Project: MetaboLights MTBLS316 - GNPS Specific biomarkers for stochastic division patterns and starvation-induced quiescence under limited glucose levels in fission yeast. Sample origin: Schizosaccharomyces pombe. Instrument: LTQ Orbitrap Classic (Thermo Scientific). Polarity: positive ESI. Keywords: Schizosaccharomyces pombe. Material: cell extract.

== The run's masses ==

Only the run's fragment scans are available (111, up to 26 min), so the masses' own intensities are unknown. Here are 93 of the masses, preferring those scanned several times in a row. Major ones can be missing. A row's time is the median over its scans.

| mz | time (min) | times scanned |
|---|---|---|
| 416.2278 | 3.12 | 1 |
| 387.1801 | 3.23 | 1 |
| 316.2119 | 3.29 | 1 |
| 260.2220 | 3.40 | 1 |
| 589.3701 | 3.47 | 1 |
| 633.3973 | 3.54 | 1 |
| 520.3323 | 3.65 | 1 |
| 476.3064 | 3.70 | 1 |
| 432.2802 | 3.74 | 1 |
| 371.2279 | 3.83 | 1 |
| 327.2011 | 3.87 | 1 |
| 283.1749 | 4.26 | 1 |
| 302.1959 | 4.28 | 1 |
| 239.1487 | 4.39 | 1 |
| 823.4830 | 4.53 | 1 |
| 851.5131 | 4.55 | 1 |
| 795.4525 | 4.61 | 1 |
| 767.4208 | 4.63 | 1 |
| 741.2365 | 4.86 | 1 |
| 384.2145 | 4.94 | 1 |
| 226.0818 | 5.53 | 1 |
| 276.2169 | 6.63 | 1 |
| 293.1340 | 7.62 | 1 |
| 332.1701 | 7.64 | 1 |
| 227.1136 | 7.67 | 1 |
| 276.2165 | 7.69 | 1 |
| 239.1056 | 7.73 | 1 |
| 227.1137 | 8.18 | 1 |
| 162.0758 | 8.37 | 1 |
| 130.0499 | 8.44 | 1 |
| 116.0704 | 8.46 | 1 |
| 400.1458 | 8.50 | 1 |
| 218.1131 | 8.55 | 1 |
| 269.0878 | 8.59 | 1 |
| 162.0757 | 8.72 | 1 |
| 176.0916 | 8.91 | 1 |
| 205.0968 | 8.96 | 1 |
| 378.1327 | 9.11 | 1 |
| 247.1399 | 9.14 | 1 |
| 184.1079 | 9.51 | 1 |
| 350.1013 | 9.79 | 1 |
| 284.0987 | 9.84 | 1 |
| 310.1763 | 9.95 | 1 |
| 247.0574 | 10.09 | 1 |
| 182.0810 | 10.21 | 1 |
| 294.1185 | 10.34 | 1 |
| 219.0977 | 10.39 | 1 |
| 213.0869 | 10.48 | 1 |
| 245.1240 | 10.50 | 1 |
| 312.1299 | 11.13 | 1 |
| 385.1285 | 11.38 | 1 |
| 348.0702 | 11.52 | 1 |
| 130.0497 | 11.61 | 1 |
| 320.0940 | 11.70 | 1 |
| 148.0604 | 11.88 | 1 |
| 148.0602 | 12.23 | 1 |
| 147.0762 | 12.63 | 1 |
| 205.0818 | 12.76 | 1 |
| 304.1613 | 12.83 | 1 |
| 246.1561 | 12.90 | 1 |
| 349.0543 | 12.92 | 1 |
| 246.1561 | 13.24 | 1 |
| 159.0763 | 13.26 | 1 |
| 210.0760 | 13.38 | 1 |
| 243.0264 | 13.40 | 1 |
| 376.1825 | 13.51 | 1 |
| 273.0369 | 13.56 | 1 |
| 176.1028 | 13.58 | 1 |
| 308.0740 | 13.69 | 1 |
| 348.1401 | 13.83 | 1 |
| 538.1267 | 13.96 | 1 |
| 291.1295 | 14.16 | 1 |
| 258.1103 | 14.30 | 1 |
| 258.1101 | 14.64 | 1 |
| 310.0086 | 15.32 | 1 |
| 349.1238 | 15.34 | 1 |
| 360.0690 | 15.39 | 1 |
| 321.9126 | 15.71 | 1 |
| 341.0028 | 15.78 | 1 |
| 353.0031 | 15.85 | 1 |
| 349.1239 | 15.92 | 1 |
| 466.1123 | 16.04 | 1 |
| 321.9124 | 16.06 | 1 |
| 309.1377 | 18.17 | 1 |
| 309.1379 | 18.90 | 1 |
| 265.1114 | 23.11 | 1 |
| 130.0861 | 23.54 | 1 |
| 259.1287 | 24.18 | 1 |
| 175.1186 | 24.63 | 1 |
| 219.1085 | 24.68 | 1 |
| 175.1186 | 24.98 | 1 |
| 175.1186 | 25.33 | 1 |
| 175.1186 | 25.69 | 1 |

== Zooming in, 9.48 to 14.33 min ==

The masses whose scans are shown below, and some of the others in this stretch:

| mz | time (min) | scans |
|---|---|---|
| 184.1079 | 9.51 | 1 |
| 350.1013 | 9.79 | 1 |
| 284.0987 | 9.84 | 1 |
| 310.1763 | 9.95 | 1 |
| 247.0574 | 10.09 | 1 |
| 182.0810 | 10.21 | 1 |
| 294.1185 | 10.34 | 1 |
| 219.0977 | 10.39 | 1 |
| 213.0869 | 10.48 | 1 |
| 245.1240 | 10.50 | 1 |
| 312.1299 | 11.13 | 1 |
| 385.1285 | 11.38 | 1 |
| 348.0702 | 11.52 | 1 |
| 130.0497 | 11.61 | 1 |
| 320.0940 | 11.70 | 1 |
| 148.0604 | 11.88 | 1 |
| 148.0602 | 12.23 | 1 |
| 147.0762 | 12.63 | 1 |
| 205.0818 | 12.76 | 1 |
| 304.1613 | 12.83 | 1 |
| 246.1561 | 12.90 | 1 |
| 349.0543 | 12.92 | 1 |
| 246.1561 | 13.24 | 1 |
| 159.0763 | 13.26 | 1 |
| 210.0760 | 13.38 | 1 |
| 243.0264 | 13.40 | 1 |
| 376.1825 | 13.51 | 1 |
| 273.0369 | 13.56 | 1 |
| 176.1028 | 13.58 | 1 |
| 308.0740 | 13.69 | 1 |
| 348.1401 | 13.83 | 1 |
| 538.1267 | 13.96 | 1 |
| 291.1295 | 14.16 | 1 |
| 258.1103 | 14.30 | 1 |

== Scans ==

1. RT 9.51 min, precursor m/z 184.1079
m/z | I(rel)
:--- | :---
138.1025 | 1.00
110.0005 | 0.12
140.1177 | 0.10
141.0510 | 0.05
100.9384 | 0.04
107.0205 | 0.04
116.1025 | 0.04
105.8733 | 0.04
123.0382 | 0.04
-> Neutral losses: CO2 to 140.1177, CH2O2 to 138.1025. Candidate ion formulas, none certain: C8H14N3O2+, score 0.43.

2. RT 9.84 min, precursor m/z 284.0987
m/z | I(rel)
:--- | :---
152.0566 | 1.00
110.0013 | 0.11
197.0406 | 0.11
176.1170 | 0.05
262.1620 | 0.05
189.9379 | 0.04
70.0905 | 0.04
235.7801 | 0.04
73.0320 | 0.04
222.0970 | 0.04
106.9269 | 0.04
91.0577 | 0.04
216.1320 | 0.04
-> C10H14N5O5+; most likely C10H13N5O5 as [M+H]+. No structure assigned.
Chance of each structure for C10H13N5O5 [M+H]+:
Crotonoside, Nc1nc(O)nc2c1ncn2C1OC(CO)C(O)C1O 14%
Guanosine, Nc1nc2c(ncn2C2OC(CO)C(O)C2O)c(=O)[nH]1 9%
none of these 77%
Fragment ions:
m/z 152.0566 C5H6N5O+

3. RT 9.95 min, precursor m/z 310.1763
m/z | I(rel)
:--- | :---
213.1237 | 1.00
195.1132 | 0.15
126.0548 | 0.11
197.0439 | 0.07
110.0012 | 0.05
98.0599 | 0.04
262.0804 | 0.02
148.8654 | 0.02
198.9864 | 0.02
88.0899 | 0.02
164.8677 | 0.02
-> Tentatively Pro-Pro-Pro, O=C(O)C1CCCN1C(=O)C1CCCN1C(=O)C1CCCN1 or a related isomer (C15H23N3O4, [M+H]+).
Fragment ions:
m/z 126.0548 C6H8NO2+
m/z 195.1132 C10H15N2O2+
m/z 213.1237 C10H17N2O3+ (C5H7NO lost)

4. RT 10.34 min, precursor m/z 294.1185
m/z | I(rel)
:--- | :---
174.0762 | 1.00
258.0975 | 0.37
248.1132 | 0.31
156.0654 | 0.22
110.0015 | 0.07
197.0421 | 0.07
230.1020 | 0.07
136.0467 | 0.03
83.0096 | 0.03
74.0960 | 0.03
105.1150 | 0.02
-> Neutral losses: 2 H2O to 258.0975, CH2O2 to 248.1132. Fragments with one fitting formula: 156.0654 C7H10NO3+.

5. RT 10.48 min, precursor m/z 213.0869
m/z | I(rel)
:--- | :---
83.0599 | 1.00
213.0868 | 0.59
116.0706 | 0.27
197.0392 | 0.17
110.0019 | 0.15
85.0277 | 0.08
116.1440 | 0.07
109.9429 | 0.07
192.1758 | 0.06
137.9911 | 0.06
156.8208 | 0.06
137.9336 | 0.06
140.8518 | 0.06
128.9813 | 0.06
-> Fragments with one fitting formula: 116.0706 C5H10NO2+, 85.0277 C4H5O2+, 83.0599 C4H7N2+. Candidate ion formulas, none certain: C9H13N2O4+, score 0.23.

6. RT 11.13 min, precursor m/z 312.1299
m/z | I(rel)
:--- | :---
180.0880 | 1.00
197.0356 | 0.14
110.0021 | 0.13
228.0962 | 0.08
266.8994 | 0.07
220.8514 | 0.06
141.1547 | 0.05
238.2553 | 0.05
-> Neutral losses: C5H8O4 to 180.0880.

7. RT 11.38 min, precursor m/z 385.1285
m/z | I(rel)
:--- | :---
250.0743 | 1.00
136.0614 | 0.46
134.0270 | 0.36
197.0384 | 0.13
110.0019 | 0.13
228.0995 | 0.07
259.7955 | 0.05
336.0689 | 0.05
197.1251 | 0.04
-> Likely S-adenosylhomocysteine, Nc1ncnc2c1ncn2C1OC(CSCCC(N)C(=O)O)C(O)C1O (C14H20N6O5S, [M+H]+).
Chance of each structure for C14H20N6O5S [M+H]+:
S-adenosylhomocysteine, Nc1ncnc2c1ncn2C1OC(CSCCC(N)C(=O)O)C(O)C1O 77%
none of these 23%
Fragment ions:
m/z 134.0270 C4H8NO2S+ (*SCCC(N)C(=O)O)
m/z 136.0614 C5H6N5+ protonated adenine

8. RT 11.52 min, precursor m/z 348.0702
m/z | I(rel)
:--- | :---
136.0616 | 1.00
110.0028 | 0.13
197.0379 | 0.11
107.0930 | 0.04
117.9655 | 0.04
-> Tentative composition C10H15N5O7P+.
Chance of each structure for C10H14N5O7P [M+H]+:
2'-Adenylic acid, Nc1ncnc2c1ncn2C1OC(CO)C(O)C1OP(=O)(O)O 28%
none of these 72%
Fragment ions:
m/z 136.0616 C5H6N5+

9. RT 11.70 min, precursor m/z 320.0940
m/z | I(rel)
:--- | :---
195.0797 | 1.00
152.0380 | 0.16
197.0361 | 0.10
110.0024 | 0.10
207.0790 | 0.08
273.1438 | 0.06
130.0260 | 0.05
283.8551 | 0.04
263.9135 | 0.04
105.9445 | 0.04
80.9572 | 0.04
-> Candidate ion formulas, none certain: C16H18NO4S+, score 0.65. The first would be C16H17NO4S as [M+H]+. If C16H18NO4S+: peaks explained: 207.0790 C15H11O+, 195.0797 C14H11O+, 152.0380 C4H10NO3S+.

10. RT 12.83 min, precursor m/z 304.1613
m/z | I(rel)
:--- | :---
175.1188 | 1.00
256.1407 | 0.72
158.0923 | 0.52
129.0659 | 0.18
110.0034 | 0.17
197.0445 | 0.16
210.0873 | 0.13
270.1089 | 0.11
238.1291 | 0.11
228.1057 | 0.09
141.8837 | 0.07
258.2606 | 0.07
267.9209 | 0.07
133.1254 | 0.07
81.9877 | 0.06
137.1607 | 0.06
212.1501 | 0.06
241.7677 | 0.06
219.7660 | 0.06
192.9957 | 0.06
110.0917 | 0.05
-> C11H22N5O5+; most likely C11H21N5O5 as [M+H]+. No structure assigned.
Fragment ions:
m/z 129.0659 C5H9N2O2+
m/z 158.0923 C6H12N3O2+
m/z 175.1188 C6H15N4O2+
m/z 210.0873 C9H12N3O3+
m/z 212.1501 C9H18N5O+ (C2H4O4 lost)
m/z 238.1291 C10H16N5O2+
m/z 256.1407 C10H18N5O3+ (CH4O2 lost)

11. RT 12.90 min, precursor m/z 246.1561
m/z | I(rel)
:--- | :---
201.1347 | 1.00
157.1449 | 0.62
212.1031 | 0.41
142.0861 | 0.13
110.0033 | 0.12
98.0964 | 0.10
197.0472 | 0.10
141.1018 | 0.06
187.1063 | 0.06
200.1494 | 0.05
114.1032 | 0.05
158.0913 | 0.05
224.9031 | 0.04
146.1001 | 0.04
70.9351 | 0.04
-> Neutral losses: CH3NO to 201.1347. Fragments with one fitting formula: 158.0913 C6H12N3O2+, 98.0964 C6H12N+. Candidate ion formulas, none certain: C9H20N5O3+, score 0.20.

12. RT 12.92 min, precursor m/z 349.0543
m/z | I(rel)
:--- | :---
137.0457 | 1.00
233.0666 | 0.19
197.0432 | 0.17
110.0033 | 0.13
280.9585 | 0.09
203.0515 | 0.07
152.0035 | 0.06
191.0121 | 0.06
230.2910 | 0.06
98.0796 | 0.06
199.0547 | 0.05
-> Candidate ion formulas, none certain: C10H14N4O8P+, score 0.36.

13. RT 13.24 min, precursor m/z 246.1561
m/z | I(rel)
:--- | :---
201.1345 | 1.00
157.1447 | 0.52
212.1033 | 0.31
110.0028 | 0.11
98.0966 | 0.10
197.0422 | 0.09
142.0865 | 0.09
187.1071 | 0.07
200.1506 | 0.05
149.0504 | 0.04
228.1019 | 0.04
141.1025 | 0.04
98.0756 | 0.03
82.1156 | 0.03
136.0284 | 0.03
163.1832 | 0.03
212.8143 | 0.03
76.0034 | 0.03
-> Neutral losses: CH3NO to 201.1345. Fragments with one fitting formula: 98.0966 C6H12N+.

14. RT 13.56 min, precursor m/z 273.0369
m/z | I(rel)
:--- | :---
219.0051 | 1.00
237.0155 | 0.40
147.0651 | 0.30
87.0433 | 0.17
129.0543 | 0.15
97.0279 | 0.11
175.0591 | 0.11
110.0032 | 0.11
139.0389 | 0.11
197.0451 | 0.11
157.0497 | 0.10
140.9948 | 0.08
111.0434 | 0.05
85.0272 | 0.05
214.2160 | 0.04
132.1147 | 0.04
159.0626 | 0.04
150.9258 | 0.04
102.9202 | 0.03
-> Neutral losses: 2 H2O to 237.0155, 3 H2O to 219.0051, H3PO4 to 175.0591. Fragments with one fitting formula: 139.0389 C7H7O3+, 87.0433 C4H7O2+. Candidate ion formulas, none certain: C8H10N4O5P+, score 0.23.

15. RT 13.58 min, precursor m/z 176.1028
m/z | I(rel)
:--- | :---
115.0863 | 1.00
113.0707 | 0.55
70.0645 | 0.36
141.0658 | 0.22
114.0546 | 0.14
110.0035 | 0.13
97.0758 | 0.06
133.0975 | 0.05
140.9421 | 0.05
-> Likely Citrulline, NC(=O)NCCCC(N)C(=O)O (C6H13N3O3, [M+H]+).
Chance of each structure for C6H13N3O3 [M+H]+:
Citrulline, NC(=O)NCCCC(N)C(=O)O 86%
none of these 14%
Fragment ions:
m/z 70.0645 C4H8N+
m/z 97.0758 C5H9N2+ (CH5NO3 lost)
m/z 113.0707 C5H9N2O+ (CH5NO2 lost)
m/z 114.0546 C5H8NO2+ (CH6N2O lost)
m/z 115.0863 C5H11N2O+ (CH3NO2 lost)
m/z 133.0975 C5H13N2O2+ (HNCO lost)
m/z 141.0658 C6H9N2O2+ (H2O + NH3 lost)

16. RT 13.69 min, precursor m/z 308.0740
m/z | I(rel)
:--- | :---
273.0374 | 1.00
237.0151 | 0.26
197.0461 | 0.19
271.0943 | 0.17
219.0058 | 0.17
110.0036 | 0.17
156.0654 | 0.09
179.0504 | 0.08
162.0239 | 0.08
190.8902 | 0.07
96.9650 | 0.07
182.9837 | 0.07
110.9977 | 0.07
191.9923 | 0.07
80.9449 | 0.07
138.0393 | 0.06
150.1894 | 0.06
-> Likely metal adduct ion.

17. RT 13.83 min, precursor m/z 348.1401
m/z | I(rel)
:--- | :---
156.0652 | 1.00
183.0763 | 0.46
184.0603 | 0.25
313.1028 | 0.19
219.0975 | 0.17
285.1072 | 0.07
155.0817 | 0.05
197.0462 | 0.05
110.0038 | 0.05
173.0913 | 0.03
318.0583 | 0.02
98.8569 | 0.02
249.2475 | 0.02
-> C13H22N3O8+; most likely C13H21N3O8 as [M+H]+. No structure assigned.
Fragment ions:
m/z 155.0817 C7H11N2O2+
m/z 156.0652 C7H10NO3+
m/z 183.0763 C8H11N2O3+
m/z 184.0603 C8H10NO4+
m/z 219.0975 C8H15N2O5+
m/z 285.1072 C12H17N2O6+ (CH5NO2 lost)
m/z 313.1028 C13H17N2O7+ (H2O + NH3 lost)

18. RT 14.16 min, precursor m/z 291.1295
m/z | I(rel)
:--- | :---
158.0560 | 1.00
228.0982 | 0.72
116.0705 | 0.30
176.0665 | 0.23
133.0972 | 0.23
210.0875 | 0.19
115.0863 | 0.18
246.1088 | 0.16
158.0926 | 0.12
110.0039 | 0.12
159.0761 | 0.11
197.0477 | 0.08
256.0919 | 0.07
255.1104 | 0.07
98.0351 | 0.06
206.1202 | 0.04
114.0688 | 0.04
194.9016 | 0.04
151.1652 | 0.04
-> Likely Argininosuccinic acid, N=C(NCCCC(N)C(=O)O)NC(CC(=O)O)C(=O)O (C10H18N4O6, [M+H]+).
Chance of each structure for C10H18N4O6 [M+H]+:
Argininosuccinic acid, N=C(NCCCC(N)C(=O)O)NC(CC(=O)O)C(=O)O 72%
none of these 28%
Fragment ions:
m/z 98.0351 C3H4N3O+
m/z 115.0863 C5H11N2O+
m/z 116.0705 C5H10NO2+ (*CCCC(N)C(=O)O)
m/z 133.0972 C5H13N2O2+ (*NCCCC(N)C(=O)O)
m/z 158.0560 C5H8N3O3+
m/z 158.0926 C6H12N3O2+ (*C(=N)NCCCC(N)C(=O)O)
m/z 159.0761 C6H11N2O3+
m/z 176.0665 C5H10N3O4+ (*NC(=N)NC(CC(=O)O)C(=O)O)
m/z 210.0875 C9H12N3O3+
m/z 228.0982 C9H14N3O4+ (CH5NO2 lost)
m/z 246.1088 C9H16N3O5+ (CH3NO lost)
m/z 256.0919 C10H14N3O5+ (H2O + NH3 lost)

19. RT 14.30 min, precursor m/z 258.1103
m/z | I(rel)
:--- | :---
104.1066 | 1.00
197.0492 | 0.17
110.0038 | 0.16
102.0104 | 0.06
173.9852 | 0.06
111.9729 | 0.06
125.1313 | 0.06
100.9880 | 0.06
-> Tentative composition C8H21NO6P+.
Fragment ions:
m/z 104.1066 C5H14NO+

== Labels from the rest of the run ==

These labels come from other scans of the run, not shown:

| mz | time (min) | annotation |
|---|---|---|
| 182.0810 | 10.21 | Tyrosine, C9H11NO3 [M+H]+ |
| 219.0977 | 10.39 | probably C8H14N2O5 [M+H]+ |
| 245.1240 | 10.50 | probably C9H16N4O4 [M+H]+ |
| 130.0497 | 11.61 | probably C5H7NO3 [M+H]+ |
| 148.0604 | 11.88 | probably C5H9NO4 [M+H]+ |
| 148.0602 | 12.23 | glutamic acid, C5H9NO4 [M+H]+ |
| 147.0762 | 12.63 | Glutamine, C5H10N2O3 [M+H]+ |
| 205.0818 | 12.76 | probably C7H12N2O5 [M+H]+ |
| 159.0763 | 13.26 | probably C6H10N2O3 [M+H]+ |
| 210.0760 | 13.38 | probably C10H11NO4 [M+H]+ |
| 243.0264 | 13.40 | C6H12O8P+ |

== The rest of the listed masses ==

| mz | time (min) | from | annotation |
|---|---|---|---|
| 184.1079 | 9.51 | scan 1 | unlabelled |
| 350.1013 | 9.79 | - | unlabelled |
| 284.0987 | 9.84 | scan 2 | probably C10H13N5O5 [M+H]+ |
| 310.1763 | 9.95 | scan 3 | tentatively Pro-Pro-Pro or an isomer, C15H23N3O4 [M+H]+ |
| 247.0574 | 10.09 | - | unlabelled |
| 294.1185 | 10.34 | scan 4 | unlabelled |
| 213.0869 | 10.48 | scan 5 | unlabelled |
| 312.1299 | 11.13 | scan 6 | unlabelled |
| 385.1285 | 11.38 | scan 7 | likely S-adenosylhomocysteine, C14H20N6O5S [M+H]+ |
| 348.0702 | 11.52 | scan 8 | tentatively C10H15N5O7P+ |
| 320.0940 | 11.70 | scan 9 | unlabelled |
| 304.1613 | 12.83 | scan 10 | probably C11H21N5O5 [M+H]+ |
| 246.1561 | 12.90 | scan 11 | unlabelled |
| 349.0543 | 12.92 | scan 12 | unlabelled |
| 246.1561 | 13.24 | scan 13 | unlabelled |
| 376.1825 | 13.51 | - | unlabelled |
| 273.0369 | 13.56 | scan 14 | unlabelled |
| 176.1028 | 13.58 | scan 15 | likely Citrulline, C6H13N3O3 [M+H]+ |
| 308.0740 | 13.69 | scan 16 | probably a metal adduct ion |
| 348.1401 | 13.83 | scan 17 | probably C13H21N3O8 [M+H]+ |
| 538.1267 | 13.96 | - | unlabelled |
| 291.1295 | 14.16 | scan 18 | likely Argininosuccinic acid, C10H18N4O6 [M+H]+ |
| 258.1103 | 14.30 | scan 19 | tentatively C8H21NO6P+ |